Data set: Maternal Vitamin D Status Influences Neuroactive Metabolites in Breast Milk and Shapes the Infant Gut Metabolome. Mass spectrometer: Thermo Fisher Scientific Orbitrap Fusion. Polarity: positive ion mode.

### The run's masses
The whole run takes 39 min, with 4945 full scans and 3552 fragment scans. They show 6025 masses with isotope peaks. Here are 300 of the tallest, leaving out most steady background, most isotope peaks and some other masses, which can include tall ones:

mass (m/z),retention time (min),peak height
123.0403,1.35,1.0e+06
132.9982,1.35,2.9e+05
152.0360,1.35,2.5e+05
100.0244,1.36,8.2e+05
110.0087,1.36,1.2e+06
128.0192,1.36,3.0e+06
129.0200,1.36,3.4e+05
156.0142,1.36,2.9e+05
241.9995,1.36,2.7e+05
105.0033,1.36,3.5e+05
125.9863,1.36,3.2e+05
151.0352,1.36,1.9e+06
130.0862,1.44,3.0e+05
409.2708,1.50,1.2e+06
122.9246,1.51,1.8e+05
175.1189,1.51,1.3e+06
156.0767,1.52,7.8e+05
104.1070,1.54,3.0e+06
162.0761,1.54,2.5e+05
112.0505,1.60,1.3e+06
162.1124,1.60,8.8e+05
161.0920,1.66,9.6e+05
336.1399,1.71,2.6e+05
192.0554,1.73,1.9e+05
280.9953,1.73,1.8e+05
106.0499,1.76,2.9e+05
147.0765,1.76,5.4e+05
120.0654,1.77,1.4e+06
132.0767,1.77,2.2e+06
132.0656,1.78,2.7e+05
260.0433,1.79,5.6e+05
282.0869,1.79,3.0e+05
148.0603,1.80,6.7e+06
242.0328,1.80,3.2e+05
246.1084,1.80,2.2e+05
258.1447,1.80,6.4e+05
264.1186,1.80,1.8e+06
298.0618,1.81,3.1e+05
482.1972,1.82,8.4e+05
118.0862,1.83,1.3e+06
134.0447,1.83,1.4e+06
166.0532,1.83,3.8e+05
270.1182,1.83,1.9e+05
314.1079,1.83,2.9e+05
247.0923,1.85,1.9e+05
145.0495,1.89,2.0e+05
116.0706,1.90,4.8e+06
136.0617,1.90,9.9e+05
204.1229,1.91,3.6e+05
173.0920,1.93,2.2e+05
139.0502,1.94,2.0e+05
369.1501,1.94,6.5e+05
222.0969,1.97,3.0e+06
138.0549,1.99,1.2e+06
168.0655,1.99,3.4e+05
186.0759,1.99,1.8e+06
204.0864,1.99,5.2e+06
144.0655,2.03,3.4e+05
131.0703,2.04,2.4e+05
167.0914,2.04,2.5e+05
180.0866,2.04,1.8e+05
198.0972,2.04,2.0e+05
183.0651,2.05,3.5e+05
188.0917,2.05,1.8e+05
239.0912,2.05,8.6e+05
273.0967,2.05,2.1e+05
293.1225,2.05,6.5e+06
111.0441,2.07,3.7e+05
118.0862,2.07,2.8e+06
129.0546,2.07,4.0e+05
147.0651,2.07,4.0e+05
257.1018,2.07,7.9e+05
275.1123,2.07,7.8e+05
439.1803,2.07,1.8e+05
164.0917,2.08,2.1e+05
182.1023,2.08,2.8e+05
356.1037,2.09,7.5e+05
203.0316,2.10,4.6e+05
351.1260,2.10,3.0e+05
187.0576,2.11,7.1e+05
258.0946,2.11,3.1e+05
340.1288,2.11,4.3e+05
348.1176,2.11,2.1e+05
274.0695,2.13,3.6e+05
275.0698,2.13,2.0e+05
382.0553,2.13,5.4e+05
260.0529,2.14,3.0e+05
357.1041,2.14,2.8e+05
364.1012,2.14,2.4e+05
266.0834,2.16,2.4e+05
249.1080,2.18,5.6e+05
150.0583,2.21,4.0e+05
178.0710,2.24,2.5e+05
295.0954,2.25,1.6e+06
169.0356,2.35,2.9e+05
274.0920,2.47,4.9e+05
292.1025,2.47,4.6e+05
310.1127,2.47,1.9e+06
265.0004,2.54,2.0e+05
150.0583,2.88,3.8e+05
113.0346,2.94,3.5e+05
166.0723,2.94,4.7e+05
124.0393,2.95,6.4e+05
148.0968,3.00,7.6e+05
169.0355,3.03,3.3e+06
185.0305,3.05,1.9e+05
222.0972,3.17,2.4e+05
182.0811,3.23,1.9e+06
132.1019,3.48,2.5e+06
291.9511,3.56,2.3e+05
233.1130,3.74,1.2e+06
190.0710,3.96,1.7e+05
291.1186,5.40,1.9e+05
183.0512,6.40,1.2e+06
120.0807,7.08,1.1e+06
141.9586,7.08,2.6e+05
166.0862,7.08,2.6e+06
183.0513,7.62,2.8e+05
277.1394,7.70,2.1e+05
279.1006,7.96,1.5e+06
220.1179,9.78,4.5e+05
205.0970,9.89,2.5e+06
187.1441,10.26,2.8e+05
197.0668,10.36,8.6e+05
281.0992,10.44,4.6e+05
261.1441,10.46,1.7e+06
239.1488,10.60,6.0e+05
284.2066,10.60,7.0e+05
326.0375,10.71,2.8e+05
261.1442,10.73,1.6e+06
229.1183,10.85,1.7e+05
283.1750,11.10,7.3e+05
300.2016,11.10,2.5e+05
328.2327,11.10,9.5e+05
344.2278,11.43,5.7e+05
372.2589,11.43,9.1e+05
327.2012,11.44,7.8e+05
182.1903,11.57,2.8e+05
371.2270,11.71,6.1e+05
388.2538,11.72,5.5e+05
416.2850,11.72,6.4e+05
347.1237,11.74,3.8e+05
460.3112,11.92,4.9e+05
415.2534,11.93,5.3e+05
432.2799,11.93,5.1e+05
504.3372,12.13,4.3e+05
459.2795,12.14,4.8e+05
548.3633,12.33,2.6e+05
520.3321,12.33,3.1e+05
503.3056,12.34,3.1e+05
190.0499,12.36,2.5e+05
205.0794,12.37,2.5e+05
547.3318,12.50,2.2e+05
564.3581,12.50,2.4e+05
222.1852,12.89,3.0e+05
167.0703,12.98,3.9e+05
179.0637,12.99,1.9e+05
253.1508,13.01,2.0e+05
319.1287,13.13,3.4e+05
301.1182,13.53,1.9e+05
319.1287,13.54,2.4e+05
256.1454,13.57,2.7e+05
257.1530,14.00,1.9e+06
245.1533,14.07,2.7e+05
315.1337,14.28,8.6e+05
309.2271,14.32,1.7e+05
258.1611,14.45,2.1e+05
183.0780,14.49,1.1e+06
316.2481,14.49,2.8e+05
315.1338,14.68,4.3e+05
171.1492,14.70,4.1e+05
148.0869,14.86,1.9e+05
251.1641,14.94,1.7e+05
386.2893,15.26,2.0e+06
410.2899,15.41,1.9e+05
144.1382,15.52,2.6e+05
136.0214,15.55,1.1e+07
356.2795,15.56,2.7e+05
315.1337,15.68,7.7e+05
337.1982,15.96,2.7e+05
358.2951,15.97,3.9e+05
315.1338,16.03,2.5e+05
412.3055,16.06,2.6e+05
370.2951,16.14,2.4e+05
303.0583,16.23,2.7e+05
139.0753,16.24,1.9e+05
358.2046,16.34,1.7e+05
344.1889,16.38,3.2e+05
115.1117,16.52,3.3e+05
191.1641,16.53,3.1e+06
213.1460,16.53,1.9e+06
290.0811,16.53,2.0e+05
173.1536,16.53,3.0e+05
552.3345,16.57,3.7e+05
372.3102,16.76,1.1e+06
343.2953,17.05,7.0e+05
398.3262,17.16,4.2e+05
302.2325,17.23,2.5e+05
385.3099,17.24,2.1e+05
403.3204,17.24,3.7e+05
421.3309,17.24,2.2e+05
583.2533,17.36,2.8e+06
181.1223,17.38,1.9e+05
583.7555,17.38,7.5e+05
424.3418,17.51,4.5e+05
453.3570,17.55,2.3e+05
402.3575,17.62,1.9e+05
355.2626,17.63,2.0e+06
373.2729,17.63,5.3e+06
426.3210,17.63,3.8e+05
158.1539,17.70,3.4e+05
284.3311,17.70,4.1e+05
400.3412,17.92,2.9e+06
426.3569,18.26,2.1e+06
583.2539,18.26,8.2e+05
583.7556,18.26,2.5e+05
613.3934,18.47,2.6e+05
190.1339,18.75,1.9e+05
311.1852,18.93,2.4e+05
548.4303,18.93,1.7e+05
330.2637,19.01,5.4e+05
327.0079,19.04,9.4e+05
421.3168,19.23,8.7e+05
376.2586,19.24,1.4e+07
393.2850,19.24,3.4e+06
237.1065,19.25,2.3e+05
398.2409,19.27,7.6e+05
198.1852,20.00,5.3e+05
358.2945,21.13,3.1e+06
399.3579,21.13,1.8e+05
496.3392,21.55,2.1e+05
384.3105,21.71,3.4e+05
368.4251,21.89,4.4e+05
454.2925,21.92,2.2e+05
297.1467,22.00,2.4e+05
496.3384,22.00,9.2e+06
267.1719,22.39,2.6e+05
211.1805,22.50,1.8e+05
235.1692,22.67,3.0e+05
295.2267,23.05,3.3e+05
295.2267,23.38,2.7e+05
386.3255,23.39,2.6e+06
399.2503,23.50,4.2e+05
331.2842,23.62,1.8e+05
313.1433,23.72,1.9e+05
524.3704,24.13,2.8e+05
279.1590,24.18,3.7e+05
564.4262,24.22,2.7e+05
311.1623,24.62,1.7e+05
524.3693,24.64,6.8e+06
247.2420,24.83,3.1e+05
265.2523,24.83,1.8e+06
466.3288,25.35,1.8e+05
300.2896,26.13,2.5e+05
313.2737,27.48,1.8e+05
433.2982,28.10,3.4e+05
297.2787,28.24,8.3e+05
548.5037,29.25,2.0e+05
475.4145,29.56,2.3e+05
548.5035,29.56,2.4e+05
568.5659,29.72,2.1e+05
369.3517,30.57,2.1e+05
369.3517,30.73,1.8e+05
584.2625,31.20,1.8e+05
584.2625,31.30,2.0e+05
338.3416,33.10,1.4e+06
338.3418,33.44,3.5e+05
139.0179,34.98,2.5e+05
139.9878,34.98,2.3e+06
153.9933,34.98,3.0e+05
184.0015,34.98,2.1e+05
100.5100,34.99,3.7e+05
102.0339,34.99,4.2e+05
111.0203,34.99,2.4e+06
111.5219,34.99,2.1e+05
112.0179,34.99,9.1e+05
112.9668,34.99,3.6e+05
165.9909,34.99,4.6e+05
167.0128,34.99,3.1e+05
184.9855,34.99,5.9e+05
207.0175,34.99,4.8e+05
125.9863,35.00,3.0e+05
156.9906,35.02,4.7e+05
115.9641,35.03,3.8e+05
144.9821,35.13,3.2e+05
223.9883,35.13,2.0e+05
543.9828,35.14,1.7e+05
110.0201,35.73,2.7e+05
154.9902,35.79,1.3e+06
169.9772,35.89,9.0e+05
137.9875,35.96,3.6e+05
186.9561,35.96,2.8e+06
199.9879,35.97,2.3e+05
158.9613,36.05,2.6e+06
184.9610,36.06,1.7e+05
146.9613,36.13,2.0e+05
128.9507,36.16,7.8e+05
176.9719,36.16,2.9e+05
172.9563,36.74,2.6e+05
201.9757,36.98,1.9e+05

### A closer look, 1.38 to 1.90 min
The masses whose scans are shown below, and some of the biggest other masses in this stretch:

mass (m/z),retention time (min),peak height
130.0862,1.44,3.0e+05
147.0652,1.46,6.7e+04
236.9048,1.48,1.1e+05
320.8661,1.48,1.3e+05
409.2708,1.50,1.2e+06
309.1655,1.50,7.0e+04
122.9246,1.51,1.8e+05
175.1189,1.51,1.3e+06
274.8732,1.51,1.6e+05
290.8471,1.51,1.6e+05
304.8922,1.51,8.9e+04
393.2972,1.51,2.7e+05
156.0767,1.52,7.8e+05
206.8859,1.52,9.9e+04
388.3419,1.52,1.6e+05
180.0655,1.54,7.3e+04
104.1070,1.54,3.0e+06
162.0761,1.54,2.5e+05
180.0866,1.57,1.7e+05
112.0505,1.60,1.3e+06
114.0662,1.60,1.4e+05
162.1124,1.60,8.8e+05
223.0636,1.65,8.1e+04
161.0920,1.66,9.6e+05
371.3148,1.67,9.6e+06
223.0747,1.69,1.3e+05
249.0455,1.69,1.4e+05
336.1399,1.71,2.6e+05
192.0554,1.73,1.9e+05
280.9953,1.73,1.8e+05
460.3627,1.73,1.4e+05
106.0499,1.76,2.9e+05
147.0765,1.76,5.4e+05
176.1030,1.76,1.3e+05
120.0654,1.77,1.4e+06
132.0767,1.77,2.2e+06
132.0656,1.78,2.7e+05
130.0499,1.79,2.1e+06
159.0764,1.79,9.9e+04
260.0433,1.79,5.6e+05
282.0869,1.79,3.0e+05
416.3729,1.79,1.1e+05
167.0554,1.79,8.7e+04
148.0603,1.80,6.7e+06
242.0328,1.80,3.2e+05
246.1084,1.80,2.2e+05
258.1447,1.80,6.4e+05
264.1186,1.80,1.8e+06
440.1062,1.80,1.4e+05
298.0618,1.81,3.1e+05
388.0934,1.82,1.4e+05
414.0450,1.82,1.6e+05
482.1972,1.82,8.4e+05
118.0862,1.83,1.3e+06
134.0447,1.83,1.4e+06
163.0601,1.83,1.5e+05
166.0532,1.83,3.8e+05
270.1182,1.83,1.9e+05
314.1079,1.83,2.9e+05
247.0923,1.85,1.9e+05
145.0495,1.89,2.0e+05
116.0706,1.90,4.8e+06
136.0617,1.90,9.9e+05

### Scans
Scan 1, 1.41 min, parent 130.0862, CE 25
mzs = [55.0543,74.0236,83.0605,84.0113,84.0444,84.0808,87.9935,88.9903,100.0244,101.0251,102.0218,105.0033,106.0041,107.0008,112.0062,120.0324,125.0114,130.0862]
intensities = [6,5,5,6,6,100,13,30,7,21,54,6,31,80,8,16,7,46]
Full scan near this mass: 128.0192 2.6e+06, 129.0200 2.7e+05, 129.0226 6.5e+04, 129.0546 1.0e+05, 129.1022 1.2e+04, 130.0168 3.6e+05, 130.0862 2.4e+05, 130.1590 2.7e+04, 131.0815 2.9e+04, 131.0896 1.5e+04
Likely formula C6H11NO2 ([M+H]+, ion C6H12NO2+). The spectrum may be mixed.

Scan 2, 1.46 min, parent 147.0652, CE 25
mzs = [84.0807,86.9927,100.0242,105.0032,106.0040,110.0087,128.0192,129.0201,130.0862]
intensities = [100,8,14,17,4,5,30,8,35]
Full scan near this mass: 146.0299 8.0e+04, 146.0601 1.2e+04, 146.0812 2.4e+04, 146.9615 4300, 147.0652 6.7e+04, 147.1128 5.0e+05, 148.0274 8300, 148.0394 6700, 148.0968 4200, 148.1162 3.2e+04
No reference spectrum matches. No formula scored well. By mass alone: 84.0807 C5H10N+. Commonly read as 84.0807 (lysine or pipecolate immonium), though other structures fit. The spectrum may be mixed.

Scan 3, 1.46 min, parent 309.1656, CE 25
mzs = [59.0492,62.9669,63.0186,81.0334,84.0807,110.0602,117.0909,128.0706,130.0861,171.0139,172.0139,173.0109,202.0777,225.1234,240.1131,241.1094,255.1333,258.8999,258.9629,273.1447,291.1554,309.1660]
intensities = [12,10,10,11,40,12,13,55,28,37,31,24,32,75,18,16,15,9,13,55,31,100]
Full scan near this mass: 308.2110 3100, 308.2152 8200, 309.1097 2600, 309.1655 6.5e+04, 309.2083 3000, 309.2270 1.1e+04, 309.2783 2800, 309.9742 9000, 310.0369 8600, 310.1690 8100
[M+H]+ of C12H24N2O7; a weak lead is fructosyl-lysine, NC(CCCCNCC(=O)C(O)C(O)C(O)CO)C(=O)O or something close to it. Likely class: Carboxylic acids and derivatives.
Fragment ions: m/z 59.0492 C3H7O+; m/z 81.0334 C5H5O+; m/z 84.0807 C5H10N+; m/z 110.0602 C6H8NO+; m/z 117.0909 C6H13O2+ loss of C6H12N2O5; m/z 128.0706 C6H10NO2+ loss of C6H15NO5; m/z 130.0861 C6H12NO2+ loss of C6H13NO5; m/z 225.1234 C11H17N2O3+; m/z 255.1333 C12H19N2O4+ loss of 3 H2O; m/z 273.1447 C12H21N2O5+ loss of 2 H2O; m/z 291.1554 C12H23N2O6+ loss of H2O; m/z 309.1660 C12H25N2O7+ (precursor)
Candidates for C12H24N2O7 [M+H]+, with the chance of each: fructosyl-lysine, NC(CCCCNCC(=O)C(O)C(O)C(O)CO)C(=O)O 0.34; NC(CCCCNCC1(O)OCC(O)C(O)C1O)C(=O)O 0.03; other 0.63

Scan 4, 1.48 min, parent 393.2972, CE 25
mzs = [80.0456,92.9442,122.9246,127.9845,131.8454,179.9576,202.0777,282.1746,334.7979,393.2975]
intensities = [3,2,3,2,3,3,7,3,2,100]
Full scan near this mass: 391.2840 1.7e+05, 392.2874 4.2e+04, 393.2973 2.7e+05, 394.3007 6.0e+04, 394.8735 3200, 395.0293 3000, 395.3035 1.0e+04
Tentative composition C22H42NaO4+.

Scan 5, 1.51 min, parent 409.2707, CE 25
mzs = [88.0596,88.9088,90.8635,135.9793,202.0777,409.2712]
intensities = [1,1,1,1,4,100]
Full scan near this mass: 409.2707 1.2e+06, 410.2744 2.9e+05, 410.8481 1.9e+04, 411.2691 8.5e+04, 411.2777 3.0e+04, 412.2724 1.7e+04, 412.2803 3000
Ion formula C22H42KO4+; adduct and structure open. This ion alone may not settle the call.

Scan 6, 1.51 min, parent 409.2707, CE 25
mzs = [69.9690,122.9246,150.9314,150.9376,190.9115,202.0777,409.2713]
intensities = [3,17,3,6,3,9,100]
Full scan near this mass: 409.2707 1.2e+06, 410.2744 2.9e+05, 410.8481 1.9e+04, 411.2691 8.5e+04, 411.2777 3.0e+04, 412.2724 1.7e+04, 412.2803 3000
Ion formula C22H42KO4+; adduct and structure open. This ion alone may not settle the call.

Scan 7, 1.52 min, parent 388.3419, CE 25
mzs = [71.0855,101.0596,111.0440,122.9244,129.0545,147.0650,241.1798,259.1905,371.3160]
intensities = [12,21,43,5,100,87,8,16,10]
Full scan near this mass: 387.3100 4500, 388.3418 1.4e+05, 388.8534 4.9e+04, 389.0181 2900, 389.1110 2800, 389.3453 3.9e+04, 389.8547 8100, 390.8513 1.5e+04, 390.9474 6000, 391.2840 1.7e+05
Di(2-ethylhexyl) adipate, CCCCC(CC)COC(=O)CCCCC(=O)OCC(CC)CCCC or a close isomer (C22H42O4, [M+NH4]+).
Fragment ions: m/z 71.0855 C5H11+; m/z 101.0596 C5H9O2+; m/z 111.0440 C6H7O2+; m/z 129.0545 C6H9O3+; m/z 147.0650 C6H11O4+; m/z 259.1905 C14H27O4+ loss of C8H19N; m/z 371.3160 C22H43O4+ loss of NH3
Candidates for C22H42O4 [M+NH4]+, with the chance of each: Di(2-ethylhexyl) adipate, CCCCC(CC)COC(=O)CCCCC(=O)OCC(CC)CCCC 0.46; other 0.54

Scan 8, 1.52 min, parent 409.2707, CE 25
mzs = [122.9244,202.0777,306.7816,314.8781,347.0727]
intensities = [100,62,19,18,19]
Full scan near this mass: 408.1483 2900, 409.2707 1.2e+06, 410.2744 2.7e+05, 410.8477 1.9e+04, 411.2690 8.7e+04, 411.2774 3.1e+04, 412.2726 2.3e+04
Appears at about the same time as scan 7, and the two masses fit one molecule, C22H42O4, as [M+NH4]+ there and [M+K]+ here. That would make the ion C22H42KO4+.

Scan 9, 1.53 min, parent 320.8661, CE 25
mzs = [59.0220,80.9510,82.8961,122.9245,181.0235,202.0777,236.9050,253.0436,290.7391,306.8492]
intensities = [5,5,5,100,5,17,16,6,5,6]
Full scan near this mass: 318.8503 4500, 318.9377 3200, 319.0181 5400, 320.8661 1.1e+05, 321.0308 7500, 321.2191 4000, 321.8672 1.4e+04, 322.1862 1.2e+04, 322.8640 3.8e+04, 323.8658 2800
Reads as inorganic or metal-containing ion.

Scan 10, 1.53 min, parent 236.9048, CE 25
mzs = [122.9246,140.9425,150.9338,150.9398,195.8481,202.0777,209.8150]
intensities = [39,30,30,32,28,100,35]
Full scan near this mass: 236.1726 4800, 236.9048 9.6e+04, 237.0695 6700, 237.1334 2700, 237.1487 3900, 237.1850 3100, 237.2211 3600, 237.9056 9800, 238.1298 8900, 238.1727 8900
Reads as inorganic or metal-containing ion.

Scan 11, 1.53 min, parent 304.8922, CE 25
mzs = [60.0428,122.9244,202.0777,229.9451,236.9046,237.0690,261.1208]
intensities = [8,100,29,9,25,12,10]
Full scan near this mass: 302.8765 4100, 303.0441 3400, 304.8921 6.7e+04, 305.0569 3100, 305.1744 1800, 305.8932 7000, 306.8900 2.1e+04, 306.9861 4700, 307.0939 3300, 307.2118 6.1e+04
Reads as inorganic or metal-containing ion.

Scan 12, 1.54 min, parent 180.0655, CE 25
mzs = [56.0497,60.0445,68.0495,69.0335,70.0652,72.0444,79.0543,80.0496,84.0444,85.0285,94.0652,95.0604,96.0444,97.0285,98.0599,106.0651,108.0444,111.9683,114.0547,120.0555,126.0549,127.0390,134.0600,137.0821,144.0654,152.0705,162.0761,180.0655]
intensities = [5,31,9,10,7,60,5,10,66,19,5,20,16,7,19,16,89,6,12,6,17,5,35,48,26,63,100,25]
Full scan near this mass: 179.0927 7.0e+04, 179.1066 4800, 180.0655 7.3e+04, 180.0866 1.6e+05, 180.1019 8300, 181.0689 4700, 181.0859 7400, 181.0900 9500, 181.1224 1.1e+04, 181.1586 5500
Tentative composition C9H10NO3+. This scan alone may not settle the call. The spectrum may be mixed.
Fragment ions: m/z 56.0497 C3H6N+ loss of C6H4O3; m/z 60.0445 C2H6NO+ loss of C7H4O2; m/z 68.0495 C4H6N+ loss of C5H4O3; m/z 69.0335 C4H5O+ loss of C5H5NO2; m/z 72.0444 C3H6NO+ loss of C6H4O2; m/z 79.0543 C6H7+ loss of C3H3NO3; m/z 80.0496 C5H6N+ loss of C4H4O3; m/z 84.0444 C4H6NO+ loss of C5H4O2; m/z 85.0285 C4H5O2+ loss of C5H5NO; m/z 94.0652 C6H8N+ loss of C3H2O3; m/z 96.0444 C5H6NO+ loss of C4H4O2; m/z 97.0285 C5H5O2+ loss of C4H5NO; m/z 98.0599 C5H8NO+ loss of C4H2O2; m/z 106.0651 C7H8N+ loss of C2H2O3; m/z 108.0444 C6H6NO+ loss of C3H4O2; m/z 114.0547 C5H8NO2+ loss of C4H2O; m/z 126.0549 C6H8NO2+ loss of C3H2O; m/z 127.0390 C6H7O3+ loss of C3H3N; m/z 134.0600 C8H8NO+ loss of CH2O2; m/z 152.0705 C8H10NO2+ loss of CO; m/z 180.0655 C9H10NO3+ (precursor)
Candidates for C9H9NO3 [M+H]+, with the chance of each: Adrenochrome, CN1CC(O)C2=CC(=O)C(=O)C=C21 0.24; other 0.76

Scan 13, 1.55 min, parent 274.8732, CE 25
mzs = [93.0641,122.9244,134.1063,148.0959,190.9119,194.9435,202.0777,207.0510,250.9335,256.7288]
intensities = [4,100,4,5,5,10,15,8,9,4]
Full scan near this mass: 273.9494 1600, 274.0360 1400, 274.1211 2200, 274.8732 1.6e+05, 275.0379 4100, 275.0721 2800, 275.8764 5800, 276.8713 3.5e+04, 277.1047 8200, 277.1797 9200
Reads as inorganic or metal-containing ion.

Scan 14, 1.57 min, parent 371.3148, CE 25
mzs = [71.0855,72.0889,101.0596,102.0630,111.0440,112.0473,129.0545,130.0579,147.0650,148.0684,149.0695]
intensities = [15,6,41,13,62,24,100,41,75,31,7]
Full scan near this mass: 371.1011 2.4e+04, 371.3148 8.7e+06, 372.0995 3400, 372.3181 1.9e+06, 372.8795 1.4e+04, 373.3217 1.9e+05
Tentatively Di(2-ethylhexyl) adipate, CCCCC(CC)COC(=O)CCCCC(=O)OCC(CC)CCCC (C22H42O4, [M+H]+). Likely class: Fatty Acyls.
Fragment ions: m/z 71.0855 C5H11+; m/z 101.0596 C5H9O2+; m/z 111.0440 C6H7O2+; m/z 129.0545 C6H9O3+; m/z 147.0650 C6H11O4+
Candidates for C22H42O4 [M+H]+, with the chance of each: Di(2-ethylhexyl) adipate, CCCCC(CC)COC(=O)CCCCC(=O)OCC(CC)CCCC 0.69; other 0.31

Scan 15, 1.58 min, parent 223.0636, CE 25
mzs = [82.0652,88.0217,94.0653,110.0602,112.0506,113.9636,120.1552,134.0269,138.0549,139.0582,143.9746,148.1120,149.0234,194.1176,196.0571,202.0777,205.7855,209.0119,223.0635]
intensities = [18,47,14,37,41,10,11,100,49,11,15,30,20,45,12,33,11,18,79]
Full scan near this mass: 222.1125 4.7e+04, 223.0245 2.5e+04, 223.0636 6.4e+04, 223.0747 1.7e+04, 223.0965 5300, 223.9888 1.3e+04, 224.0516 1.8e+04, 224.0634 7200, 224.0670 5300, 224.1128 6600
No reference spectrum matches. No formula scored well. By mass alone: 112.0506 C4H6N3O+, 110.0602 C6H8NO+, 94.0653 C6H8N+, 82.0652 C5H8N+. The spectrum may be mixed.

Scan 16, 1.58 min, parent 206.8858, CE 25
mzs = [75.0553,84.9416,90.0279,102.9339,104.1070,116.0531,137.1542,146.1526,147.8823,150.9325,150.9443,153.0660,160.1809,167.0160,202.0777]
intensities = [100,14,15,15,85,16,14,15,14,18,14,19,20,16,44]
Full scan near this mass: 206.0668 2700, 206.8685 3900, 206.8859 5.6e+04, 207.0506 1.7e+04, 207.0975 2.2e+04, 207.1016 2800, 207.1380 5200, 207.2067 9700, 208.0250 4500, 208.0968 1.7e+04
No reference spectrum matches. No formula scored well. The spectrum may be mixed.

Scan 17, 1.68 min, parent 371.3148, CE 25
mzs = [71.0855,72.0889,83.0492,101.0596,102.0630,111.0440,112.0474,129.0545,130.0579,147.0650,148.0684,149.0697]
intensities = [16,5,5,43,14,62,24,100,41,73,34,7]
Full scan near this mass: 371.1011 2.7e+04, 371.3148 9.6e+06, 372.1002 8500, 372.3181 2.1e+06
Tentatively Di(2-ethylhexyl) adipate, CCCCC(CC)COC(=O)CCCCC(=O)OCC(CC)CCCC (C22H42O4, [M+H]+). Likely class: Fatty Acyls.
Fragment ions: m/z 71.0855 C5H11+; m/z 83.0492 C5H7O+; m/z 101.0596 C5H9O2+; m/z 111.0440 C6H7O2+; m/z 129.0545 C6H9O3+; m/z 147.0650 C6H11O4+
Candidates for C22H42O4 [M+H]+, with the chance of each: Di(2-ethylhexyl) adipate, CCCCC(CC)COC(=O)CCCCC(=O)OCC(CC)CCCC 0.69; other 0.31

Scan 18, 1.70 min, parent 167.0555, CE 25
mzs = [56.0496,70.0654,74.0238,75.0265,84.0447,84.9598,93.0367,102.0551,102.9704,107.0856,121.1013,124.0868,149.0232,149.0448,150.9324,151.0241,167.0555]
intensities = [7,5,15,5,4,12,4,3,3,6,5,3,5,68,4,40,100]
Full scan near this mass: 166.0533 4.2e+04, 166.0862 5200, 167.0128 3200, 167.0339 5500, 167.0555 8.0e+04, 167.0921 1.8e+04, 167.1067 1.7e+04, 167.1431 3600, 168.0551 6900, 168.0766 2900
Reads as siloxane background ion. This scan alone may not settle the call.

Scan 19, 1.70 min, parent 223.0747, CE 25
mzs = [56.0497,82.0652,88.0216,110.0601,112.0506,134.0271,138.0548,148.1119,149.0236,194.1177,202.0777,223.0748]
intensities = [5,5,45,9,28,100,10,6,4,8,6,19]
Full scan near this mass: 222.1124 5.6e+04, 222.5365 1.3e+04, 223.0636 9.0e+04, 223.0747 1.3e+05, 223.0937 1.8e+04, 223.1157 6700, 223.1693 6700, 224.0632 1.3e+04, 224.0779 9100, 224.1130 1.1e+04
[M+H]+ of C7H14N2O4S, probably Cystathionine, NC(CCSCC(N)C(=O)O)C(=O)O. Likely class: Carboxylic acids and derivatives. The spectrum may be mixed.
Fragment ions: m/z 56.0497 C3H6N+ loss of C4H9NO4S; m/z 82.0652 C5H8N+ loss of C2H7NO4S; m/z 88.0216 C3H6NS+ loss of C4H9NO4; m/z 110.0601 C6H8NO+; m/z 134.0271 C4H8NO2S+ loss of C3H7NO2; m/z 138.0548 C7H8NO2+; m/z 223.0748 C7H15N2O4S+ (precursor)
Candidates for C7H14N2O4S [M+H]+, with the chance of each: Cystathionine, NC(CCSCC(N)C(=O)O)C(=O)O 0.85; other 0.15

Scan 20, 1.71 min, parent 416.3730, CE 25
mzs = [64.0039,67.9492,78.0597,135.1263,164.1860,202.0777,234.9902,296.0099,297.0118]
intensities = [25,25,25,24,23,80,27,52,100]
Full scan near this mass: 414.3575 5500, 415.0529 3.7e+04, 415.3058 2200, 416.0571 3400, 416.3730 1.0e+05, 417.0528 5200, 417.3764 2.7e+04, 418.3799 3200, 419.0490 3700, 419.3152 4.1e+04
Tentative composition C24H50NO4+. This scan alone may not settle the call. Much of the strong signal is not assigned to this ion.

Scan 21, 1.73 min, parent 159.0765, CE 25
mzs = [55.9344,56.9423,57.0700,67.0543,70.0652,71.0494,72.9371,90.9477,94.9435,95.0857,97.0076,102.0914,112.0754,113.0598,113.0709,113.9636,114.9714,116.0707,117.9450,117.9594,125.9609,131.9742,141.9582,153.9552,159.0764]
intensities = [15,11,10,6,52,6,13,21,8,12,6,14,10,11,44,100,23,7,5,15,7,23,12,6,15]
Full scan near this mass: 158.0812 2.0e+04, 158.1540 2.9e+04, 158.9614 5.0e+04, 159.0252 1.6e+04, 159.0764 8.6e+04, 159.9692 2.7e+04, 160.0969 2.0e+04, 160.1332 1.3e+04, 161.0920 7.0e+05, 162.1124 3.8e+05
Ion formula C6H11N2O3+; adduct and structure open. Much of the strong signal is not assigned to this ion. The spectrum may be mixed.

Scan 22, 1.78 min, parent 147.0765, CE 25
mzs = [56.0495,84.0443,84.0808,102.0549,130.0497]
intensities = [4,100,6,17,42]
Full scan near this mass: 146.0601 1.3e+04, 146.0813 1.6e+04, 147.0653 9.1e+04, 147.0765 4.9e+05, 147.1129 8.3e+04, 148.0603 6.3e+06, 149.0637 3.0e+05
Level 2: Glutamine | C5H10N2O3 | [M+H]+ | N=C(O)CCC(N)C(=O)O Isomers are not excluded.
Fragment ions: m/z 56.0495 C3H6N+ loss of C2H5NO3; m/z 84.0443 C4H6NO+ loss of CH5NO2; m/z 102.0549 C4H8NO2+ loss of CH3NO; m/z 130.0497 C5H8NO3+ loss of NH3

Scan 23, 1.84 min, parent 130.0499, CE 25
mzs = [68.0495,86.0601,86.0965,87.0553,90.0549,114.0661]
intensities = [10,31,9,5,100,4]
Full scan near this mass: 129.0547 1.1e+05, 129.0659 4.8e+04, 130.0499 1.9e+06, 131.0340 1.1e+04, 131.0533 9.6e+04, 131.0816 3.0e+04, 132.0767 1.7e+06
Appears at about the same time as scan 22, and the two masses fit one molecule, C5H10N2O3, as [M+H]+ there and [M+H-NH3]+ here. That would make the ion C5H8NO3+.
Fragment ions: m/z 68.0495 C4H6N+ loss of CH2O3; m/z 86.0601 C4H8NO+ loss of CO2
Candidates, with the chance of each: Pyroglutamic acid, O=C1CCC(C(=O)O)N1 as [M+H]+ 0.24; glutamic acid, NC(CCC(=O)O)C(=O)O as [M+H-H2O]+ 0.03; other 0.73

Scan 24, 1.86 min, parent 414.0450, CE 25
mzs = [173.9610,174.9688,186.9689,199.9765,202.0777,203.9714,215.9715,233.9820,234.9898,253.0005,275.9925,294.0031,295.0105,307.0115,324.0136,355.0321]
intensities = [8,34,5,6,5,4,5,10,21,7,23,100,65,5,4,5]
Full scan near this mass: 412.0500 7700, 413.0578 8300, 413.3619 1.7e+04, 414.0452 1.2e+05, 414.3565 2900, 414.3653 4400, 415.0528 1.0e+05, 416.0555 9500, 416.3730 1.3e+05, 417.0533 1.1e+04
Reads as inorganic or metal-containing ion.

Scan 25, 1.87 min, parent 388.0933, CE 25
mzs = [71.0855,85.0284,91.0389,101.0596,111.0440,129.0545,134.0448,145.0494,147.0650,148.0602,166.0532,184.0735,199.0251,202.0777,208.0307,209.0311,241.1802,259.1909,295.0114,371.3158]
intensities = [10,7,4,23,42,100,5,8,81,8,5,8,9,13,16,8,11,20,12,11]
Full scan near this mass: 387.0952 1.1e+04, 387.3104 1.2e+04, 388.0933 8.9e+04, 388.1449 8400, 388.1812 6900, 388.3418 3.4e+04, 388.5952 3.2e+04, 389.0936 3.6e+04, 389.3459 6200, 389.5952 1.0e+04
Reads as multiply charged ion. This ion alone may not settle the call. The spectrum may be mixed.

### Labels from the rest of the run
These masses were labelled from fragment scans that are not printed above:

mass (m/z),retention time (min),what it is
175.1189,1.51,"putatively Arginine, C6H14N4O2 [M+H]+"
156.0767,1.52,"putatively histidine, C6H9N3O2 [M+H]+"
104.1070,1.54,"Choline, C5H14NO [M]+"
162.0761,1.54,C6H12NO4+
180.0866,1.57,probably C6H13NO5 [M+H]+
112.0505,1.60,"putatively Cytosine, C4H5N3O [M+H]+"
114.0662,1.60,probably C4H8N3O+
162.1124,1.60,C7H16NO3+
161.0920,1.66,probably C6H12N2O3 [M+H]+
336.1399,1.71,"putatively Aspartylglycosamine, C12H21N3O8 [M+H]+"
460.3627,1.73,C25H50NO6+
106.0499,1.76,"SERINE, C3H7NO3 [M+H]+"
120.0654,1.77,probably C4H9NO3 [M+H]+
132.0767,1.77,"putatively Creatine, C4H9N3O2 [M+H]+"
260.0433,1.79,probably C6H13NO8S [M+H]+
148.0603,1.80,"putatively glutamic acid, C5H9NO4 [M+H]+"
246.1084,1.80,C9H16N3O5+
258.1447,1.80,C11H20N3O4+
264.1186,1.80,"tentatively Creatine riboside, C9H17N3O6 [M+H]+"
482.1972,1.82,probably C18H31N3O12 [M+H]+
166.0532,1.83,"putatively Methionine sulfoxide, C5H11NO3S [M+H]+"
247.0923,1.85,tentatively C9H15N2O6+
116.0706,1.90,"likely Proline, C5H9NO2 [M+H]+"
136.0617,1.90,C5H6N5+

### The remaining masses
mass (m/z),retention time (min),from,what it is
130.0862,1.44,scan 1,probably C6H11NO2 [M+H]+ (the spectrum may be mixed)
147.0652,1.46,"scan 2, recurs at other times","unknown (perhaps background, or a peak's tail)"
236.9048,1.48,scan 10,probably an inorganic or metal-containing ion
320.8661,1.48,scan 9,probably an inorganic or metal-containing ion
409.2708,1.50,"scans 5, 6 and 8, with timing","probably [M+K]+ of the molecule that gives 388.3419 (Di(2-ethylhexyl) adipate or an isomer), usually a lab contaminant"
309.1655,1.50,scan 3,"tentatively fructosyl-lysine or an isomer, C12H24N2O7 [M+H]+"
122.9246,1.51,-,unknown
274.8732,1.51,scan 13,probably an inorganic or metal-containing ion
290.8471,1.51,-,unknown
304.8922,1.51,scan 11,probably an inorganic or metal-containing ion
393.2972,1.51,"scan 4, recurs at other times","tentatively C22H42NaO4+ (perhaps background, or a peak's tail)"
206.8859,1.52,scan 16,unknown
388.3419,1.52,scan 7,"Di(2-ethylhexyl) adipate or an isomer, C22H42O4 [M+NH4]+, usually a lab contaminant"
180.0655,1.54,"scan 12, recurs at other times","tentatively C9H10NO3+ (the spectrum may be mixed) (perhaps background, or a peak's tail)"
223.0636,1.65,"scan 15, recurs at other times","unknown (perhaps background, or a peak's tail)"
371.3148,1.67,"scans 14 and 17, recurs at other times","tentatively Di(2-ethylhexyl) adipate, C22H42O4 [M+H]+, usually a lab contaminant (perhaps background, or a peak's tail)"
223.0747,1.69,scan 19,"likely Cystathionine, C7H14N2O4S [M+H]+ (the spectrum may be mixed)"
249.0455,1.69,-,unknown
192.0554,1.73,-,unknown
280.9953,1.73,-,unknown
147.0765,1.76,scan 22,"putatively Glutamine, C5H10N2O3 [M+H]+"
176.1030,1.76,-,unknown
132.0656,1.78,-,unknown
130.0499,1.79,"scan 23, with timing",probably [M+H-NH3]+ of the molecule that gives 147.0765 (putatively Glutamine)
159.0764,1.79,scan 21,probably C6H11N2O3+ (the spectrum may be mixed)
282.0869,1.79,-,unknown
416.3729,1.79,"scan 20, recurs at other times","tentatively C24H50NO4+ (the spectrum may be mixed) (perhaps background, or a peak's tail)"
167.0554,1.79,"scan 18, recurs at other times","probably a siloxane background ion (perhaps background, or a peak's tail)"
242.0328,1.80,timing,probably [M+H-H2O]+ of the molecule that gives 260.0433 (C6H13NO8S)
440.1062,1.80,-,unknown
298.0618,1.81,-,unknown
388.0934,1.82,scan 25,probably a multiply charged ion
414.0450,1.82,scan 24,probably an inorganic or metal-containing ion
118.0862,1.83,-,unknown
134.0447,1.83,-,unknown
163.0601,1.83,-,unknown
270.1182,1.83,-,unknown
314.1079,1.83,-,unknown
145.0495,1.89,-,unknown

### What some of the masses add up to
- At 1.52 min, 2 masses probably come from one molecule, Di(2-ethylhexyl) adipate or an isomer (C22H42O4), usually a lab contaminant: 388.3419 [M+NH4]+ and 409.2708 [M+K]+.
- At 1.76 min, 2 masses probably come from one molecule, putatively Glutamine (C5H10N2O3): 147.0765 [M+H]+ and 130.0499 [M+H-NH3]+.
- At 1.79 min, 2 masses probably come from one molecule, C6H13NO8S: 260.0433 [M+H]+ and 242.0328 [M+H-H2O]+.